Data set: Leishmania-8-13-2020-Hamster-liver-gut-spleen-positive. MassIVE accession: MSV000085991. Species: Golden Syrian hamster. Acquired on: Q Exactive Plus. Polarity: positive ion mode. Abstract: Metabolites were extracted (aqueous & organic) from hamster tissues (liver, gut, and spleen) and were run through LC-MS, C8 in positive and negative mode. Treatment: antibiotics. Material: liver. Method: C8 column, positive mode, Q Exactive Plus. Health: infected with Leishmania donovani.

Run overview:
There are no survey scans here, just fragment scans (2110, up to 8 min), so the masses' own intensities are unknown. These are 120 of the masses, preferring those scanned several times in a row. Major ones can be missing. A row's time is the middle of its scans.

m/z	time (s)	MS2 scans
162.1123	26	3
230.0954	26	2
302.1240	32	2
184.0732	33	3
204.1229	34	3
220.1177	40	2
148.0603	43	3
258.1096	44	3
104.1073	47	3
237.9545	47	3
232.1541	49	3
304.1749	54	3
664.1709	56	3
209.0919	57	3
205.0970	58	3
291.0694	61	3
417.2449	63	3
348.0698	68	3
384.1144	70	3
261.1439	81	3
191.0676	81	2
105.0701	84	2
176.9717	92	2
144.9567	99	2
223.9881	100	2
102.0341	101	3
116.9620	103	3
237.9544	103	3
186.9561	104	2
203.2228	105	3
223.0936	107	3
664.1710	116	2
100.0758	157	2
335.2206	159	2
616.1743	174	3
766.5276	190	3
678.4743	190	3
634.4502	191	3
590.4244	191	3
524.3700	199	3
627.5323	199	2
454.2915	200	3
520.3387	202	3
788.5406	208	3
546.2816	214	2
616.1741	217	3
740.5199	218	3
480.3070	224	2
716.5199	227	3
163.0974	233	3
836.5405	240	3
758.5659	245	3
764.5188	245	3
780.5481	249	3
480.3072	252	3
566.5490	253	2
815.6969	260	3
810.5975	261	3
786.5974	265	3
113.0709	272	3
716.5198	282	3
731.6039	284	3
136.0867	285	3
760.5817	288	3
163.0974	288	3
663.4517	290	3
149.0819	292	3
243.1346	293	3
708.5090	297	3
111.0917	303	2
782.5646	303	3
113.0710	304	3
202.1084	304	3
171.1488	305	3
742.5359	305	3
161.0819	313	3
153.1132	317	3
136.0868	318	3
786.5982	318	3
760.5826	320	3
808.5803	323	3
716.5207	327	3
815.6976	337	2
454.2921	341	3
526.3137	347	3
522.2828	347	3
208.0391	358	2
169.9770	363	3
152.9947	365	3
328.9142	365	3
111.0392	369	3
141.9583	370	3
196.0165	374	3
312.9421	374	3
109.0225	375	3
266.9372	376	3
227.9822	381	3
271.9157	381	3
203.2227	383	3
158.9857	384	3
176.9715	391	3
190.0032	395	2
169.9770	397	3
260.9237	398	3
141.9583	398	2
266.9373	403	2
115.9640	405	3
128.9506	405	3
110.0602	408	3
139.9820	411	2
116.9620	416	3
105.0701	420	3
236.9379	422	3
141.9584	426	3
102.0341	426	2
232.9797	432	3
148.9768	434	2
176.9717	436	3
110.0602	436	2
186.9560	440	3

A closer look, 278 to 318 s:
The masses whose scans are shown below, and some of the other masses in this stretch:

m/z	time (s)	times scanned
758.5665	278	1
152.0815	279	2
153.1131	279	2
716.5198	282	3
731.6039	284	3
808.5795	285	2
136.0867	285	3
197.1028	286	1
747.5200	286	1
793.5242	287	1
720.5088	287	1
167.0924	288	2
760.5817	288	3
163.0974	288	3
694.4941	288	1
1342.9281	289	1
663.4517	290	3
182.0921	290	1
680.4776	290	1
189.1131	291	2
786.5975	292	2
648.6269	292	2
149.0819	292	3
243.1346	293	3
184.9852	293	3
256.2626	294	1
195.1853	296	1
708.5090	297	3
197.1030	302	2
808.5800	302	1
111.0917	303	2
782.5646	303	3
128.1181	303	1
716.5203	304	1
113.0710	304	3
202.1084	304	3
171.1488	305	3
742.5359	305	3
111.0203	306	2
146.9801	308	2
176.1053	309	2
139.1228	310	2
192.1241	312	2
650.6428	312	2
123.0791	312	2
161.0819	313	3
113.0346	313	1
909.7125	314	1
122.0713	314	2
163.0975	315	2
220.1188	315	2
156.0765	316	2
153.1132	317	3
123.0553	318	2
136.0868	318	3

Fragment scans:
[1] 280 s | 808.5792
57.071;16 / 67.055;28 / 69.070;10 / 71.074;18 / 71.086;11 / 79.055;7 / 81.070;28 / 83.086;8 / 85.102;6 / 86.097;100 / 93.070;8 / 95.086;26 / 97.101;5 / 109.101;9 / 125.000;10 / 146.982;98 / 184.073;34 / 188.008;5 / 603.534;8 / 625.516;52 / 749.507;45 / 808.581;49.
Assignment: Ion C44H84NNaO8P+, likely [M+Na]+ of C44H84NO8P; structure open. Estimated probability 0.75. Class: Glycerophospholipids.
Peak formulas, by exact mass: m/z 57.071 C4H9+; m/z 67.055 C5H7+; m/z 69.070 C5H9+; m/z 71.086 C5H11+; m/z 79.055 C6H7+; m/z 81.070 C6H9+; m/z 83.086 C6H11+; m/z 85.102 C6H13+; m/z 86.097 C5H12N+; m/z 93.070 C7H9+; m/z 95.086 C7H11+; m/z 97.101 C7H13+; m/z 109.101 C8H13+; m/z 146.982 C2H5NaO4P+; m/z 188.008 C4H8NNaO4P+; m/z 749.507 C41H75NaO8P+ loss of C3H9N; m/z 808.581 C44H84NNaO8P+ (precursor)

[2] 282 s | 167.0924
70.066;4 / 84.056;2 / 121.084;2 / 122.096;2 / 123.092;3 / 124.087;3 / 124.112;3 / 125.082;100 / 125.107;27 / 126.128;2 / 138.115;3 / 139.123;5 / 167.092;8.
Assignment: Ion C7H11N4O+, likely [M+H]+ of C7H10N4O; structure open. Estimated probability 0.70.
Possible structures for C7H10N4O [M+H]+ (probability): CC(=O)Nc1nc(C)nc(C)n1 (in silico), p=0.07; CC(=O)Nc1nnc(C)c(C)n1 (in silico), p=0.05; not listed, p=0.88
Peak formulas, by exact mass: m/z 125.082 C5H9N4+ loss of C2H2O; m/z 167.092 C7H11N4O+ (precursor)

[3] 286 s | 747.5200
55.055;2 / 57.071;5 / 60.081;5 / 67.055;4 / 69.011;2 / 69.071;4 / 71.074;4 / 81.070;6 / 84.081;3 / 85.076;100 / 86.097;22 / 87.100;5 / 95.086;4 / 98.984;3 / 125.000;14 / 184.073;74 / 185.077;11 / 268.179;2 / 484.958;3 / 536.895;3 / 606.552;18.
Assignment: By mass alone: 86.097 C5H12N+, 85.076 C4H9N2+, 81.070 C6H9+, 57.071 C4H9+.

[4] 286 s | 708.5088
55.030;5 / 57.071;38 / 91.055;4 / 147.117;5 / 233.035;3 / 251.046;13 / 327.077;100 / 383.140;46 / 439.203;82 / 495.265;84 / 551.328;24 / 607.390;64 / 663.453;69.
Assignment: Mass differences fit C2H7N to 663.453. By mass alone: 147.117 C11H15+, 57.071 C4H9+.

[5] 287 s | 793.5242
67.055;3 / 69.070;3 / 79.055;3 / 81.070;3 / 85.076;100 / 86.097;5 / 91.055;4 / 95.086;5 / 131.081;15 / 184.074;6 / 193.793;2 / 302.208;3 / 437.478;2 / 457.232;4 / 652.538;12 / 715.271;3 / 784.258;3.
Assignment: By mass alone: 131.081 C5H11N2O2+, 95.086 C7H11+, 86.097 C5H12N+, 85.076 C4H9N2+.

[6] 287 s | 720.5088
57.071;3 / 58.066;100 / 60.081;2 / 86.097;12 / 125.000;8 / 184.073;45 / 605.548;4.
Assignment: By mass alone: 86.097 C5H12N+, 58.066 C3H8N+.

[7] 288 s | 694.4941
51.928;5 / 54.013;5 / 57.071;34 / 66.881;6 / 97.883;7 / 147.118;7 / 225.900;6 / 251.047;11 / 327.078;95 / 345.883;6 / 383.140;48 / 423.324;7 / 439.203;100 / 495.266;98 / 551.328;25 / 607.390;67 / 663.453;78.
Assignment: Mass differences fit CH5N to 663.453. By mass alone: 147.118 C11H15+, 57.071 C4H9+. Ranked ion formulas (unconfirmed): C43H69NO4P+ 0.17.

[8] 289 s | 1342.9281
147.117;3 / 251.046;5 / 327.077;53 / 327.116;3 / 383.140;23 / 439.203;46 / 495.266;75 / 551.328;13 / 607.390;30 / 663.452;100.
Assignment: Ion formula probably C84H130NO8P2+. Another ion of the same compound would help confirm this. Estimated probability 0.83.
Peak formulas, by exact mass: m/z 251.046 C5H17O7P2+

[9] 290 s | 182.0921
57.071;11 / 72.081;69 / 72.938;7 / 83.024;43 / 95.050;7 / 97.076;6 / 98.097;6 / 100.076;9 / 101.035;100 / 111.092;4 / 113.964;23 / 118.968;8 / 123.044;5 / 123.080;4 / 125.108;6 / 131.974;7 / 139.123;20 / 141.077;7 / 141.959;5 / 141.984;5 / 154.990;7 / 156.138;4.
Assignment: By mass alone: 141.077 C5H9N4O+, 101.035 C3H5N2O2+, 100.076 C5H10NO+, 98.097 C6H12N+, 97.076 C5H9N2+, 95.050 C6H7O+, 83.024 C3H3N2O+, 72.081 C4H10N+, 57.071 C4H9+. Ranked ion formulas (unconfirmed): C8H12N3O2+ 0.36.

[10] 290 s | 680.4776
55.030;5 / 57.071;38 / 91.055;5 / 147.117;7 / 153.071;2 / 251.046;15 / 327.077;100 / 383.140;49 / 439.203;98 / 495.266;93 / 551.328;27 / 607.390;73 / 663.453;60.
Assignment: [M+NH4]+ of C42H63O4P, probably Tris(2,4-di-tert-butylphenyl)phosphate, CC(C)(C)c1ccc(OP(=O)(Oc2ccc(C(C)(C)C)cc2C(C)(C)C)Oc2ccc(C(C)(C)C)cc2C(C)(C)C)c(C(C)(C)C)c1. Estimated probability 0.71. Class: Organic phosphoric acids and derivatives.
Possible structures for C42H63O4P [M+NH4]+ (probability): Tris(2,4-di-tert-butylphenyl)phosphate, CC(C)(C)c1ccc(OP(=O)(Oc2ccc(C(C)(C)C)cc2C(C)(C)C)Oc2ccc(C(C)(C)C)cc2C(C)(C)C)c(C(C)(C)C)c1, p=0.71; not listed, p=0.29
Peak formulas, by exact mass: m/z 57.071 C4H9+; m/z 91.055 C7H7+; m/z 147.117 C11H15+; m/z 251.046 C12H12O4P+; m/z 327.077 C18H16O4P+; m/z 383.140 C22H24O4P+; m/z 439.203 C26H32O4P+; m/z 495.266 C30H40O4P+; m/z 551.328 C34H48O4P+; m/z 607.390 C38H56O4P+ loss of C4H11N; m/z 663.453 C42H64O4P+ loss of NH3

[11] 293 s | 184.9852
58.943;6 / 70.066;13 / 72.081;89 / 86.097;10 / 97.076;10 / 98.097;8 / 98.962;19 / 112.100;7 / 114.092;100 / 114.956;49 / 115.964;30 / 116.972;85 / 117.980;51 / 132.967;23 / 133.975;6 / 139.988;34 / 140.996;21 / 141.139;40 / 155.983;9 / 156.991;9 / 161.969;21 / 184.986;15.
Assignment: Reads as inorganic or metal-containing ion. This scan alone may not settle the call. Estimated probability 0.78.

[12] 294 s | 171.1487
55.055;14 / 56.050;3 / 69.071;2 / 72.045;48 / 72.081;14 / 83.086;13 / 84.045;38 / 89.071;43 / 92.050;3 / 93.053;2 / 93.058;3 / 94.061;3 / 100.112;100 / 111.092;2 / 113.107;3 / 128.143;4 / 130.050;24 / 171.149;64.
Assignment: Ion C9H19N2O+, likely [M+H]+ of C9H18N2O; structure open. Estimated probability 0.83.
Peak formulas, by exact mass: m/z 55.055 C4H7+; m/z 72.045 C3H6NO+ loss of C6H13N; m/z 72.081 C4H10N+ loss of C5H9NO; m/z 83.086 C6H11+ loss of C3H8N2O; m/z 84.045 C4H6NO+ loss of C5H13N; m/z 89.071 C3H9N2O+ loss of C6H10; m/z 100.112 C6H14N+ loss of C3H5NO; m/z 128.143 C8H18N+ loss of HNCO; m/z 171.149 C9H19N2O+ (precursor)

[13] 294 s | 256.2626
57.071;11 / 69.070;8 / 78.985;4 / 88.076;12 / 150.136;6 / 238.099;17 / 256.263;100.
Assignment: [M+H]+ of C16H33NO; a weak lead is Palmitamide, CCCCCCCCCCCCCCCC(N)=O or something close to it. Estimated probability 0.68.
Peak formulas, by exact mass: m/z 57.071 C4H9+; m/z 69.070 C5H9+; m/z 88.076 C4H10NO+; m/z 256.263 C16H34NO+ (precursor)

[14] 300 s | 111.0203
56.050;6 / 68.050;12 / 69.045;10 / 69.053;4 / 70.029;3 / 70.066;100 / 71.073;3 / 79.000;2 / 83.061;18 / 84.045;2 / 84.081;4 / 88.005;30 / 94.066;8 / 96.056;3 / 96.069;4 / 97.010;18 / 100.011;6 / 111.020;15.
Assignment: No annotation.

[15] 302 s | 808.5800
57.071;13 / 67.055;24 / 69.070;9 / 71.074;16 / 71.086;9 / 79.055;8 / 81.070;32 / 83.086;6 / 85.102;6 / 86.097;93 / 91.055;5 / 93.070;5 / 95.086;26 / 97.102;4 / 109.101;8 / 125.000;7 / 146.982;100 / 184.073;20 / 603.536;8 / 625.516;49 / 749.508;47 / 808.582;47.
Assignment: Ion C44H84NNaO8P+, likely [M+Na]+ of C44H84NO8P; structure open. Estimated probability 0.75.
Peak formulas, by exact mass: m/z 57.071 C4H9+; m/z 67.055 C5H7+; m/z 69.070 C5H9+; m/z 71.086 C5H11+; m/z 79.055 C6H7+; m/z 81.070 C6H9+; m/z 83.086 C6H11+; m/z 85.102 C6H13+; m/z 86.097 C5H12N+; m/z 91.055 C7H7+; m/z 93.070 C7H9+; m/z 95.086 C7H11+; m/z 109.101 C8H13+; m/z 146.982 C2H5NaO4P+; m/z 749.508 C41H75NaO8P+ loss of C3H9N; m/z 808.582 C44H84NNaO8P+ (precursor)

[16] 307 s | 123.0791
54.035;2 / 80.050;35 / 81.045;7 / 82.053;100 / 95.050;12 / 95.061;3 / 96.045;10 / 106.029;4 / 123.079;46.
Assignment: By mass alone: 95.050 C6H7O+, 81.045 C4H5N2+, 80.050 C5H6N+.

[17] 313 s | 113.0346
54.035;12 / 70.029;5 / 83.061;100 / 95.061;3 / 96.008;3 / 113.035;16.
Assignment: Ion C4H5N2O2+, likely [M+H]+ of C4H4N2O2; structure open. Much of the strong signal is not assigned to this ion.

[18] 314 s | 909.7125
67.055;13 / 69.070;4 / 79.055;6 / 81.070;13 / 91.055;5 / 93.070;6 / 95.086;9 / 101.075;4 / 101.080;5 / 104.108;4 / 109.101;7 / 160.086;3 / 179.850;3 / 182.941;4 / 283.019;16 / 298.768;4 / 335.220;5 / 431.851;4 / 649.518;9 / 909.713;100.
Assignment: Ion formula probably C55H98NaO8+. Another ion of the same compound would help confirm this. Estimated probability 0.89.
Peak formulas, by exact mass: m/z 67.055 C5H7+; m/z 69.070 C5H9+; m/z 79.055 C6H7+; m/z 81.070 C6H9+; m/z 91.055 C7H7+; m/z 93.070 C7H9+; m/z 95.086 C7H11+; m/z 109.101 C8H13+; m/z 335.220 C18H32NaO4+; m/z 649.518 C41H70NaO4+; m/z 909.713 C55H98NaO8+ (precursor)

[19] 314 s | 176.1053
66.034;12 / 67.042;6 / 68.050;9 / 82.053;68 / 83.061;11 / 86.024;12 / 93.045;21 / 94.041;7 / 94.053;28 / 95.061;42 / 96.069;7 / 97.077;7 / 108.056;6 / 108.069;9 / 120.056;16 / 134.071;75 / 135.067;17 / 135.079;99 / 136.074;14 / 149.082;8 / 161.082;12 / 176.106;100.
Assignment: By mass alone: 134.071 C7H8N3+, 120.056 C6H6N3+, 97.077 C5H9N2+, 86.024 C3H4NO2+, 83.061 C4H7N2+, 68.050 C4H6N+, 66.034 C4H4N+.

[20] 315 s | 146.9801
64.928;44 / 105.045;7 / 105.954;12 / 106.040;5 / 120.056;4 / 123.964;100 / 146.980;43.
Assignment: Likely magnesium adduct ion: MgC2H4N2O2Cl+. Estimated probability 0.69.

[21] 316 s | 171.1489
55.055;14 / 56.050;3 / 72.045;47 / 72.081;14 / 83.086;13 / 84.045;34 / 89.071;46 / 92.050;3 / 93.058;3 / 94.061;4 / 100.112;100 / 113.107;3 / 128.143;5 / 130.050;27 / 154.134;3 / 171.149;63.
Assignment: Ion C9H19N2O+, likely [M+H]+ of C9H18N2O; structure open. Estimated probability 0.83.
Peak formulas, by exact mass: m/z 55.055 C4H7+; m/z 72.045 C3H6NO+ loss of C6H13N; m/z 72.081 C4H10N+ loss of C5H9NO; m/z 83.086 C6H11+ loss of C3H8N2O; m/z 84.045 C4H6NO+ loss of C5H13N; m/z 89.071 C3H9N2O+ loss of C6H10; m/z 100.112 C6H14N+ loss of C3H5NO; m/z 128.143 C8H18N+ loss of HNCO; m/z 171.149 C9H19N2O+ (precursor)

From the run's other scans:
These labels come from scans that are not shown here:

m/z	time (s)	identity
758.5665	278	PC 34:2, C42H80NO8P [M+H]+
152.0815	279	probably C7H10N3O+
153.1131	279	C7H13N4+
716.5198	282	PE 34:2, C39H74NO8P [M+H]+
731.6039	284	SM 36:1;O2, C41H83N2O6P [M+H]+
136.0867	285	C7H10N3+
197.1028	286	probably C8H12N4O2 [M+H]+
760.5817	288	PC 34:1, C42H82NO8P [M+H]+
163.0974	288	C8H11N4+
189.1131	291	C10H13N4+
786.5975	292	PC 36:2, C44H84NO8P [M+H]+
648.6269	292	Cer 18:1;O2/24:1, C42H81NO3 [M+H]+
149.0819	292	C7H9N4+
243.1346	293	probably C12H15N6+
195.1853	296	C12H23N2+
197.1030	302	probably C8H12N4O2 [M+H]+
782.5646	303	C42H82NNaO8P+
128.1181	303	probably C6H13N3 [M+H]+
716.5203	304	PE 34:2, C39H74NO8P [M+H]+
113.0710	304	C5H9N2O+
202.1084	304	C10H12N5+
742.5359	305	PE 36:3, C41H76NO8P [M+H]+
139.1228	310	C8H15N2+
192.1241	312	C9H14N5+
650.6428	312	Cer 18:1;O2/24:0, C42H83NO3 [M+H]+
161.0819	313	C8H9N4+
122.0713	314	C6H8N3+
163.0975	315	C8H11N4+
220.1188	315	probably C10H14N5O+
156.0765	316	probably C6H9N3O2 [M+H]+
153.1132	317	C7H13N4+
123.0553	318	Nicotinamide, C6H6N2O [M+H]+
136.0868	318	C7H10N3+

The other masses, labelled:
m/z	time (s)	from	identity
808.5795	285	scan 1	probably C44H84NO8P [M+Na]+
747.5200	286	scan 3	unknown
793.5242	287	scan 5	unknown
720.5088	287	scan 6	unknown
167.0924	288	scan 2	probably C7H10N4O [M+H]+
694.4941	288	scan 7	unknown
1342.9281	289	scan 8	tentatively C84H130NO8P2+
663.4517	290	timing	probably [M+H]+ of the molecule that gives 680.4776 (likely Tris(2,4-di-tert-butylphenyl)phosphate), usually a lab contaminant
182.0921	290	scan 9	unknown
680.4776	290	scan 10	likely Tris(2,4-di-tert-butylphenyl)phosphate, C42H63O4P [M+NH4]+, usually a lab contaminant
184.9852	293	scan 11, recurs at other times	probably an inorganic or metal-containing ion (perhaps background, or a peak's tail)
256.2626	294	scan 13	tentatively Palmitamide or an isomer, C16H33NO [M+H]+, usually a lab contaminant
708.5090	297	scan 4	unknown
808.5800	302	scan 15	probably C44H84NO8P [M+Na]+
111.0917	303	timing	probably [M+H-NH3]+ of the molecule that gives 128.1181 (C6H13N3)
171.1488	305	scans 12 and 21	probably C9H18N2O [M+H]+
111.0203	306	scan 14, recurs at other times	unknown (perhaps background, or a peak's tail)
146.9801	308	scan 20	probably a magnesium adduct ion
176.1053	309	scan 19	unknown
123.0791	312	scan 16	unknown
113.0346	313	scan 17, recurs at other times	probably C4H4N2O2 [M+H]+ (the spectrum may be mixed) (perhaps background, or a peak's tail)
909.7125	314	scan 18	tentatively C55H98NaO8+

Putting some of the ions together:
- At 290 s, 2 masses probably come from one molecule, likely Tris(2,4-di-tert-butylphenyl)phosphate (C42H63O4P), usually a lab contaminant: 680.4776 [M+NH4]+ and 663.4517 [M+H]+.
- At 303 s, 2 masses probably come from one molecule, C6H13N3: 128.1181 [M+H]+ and 111.0917 [M+H-NH3]+.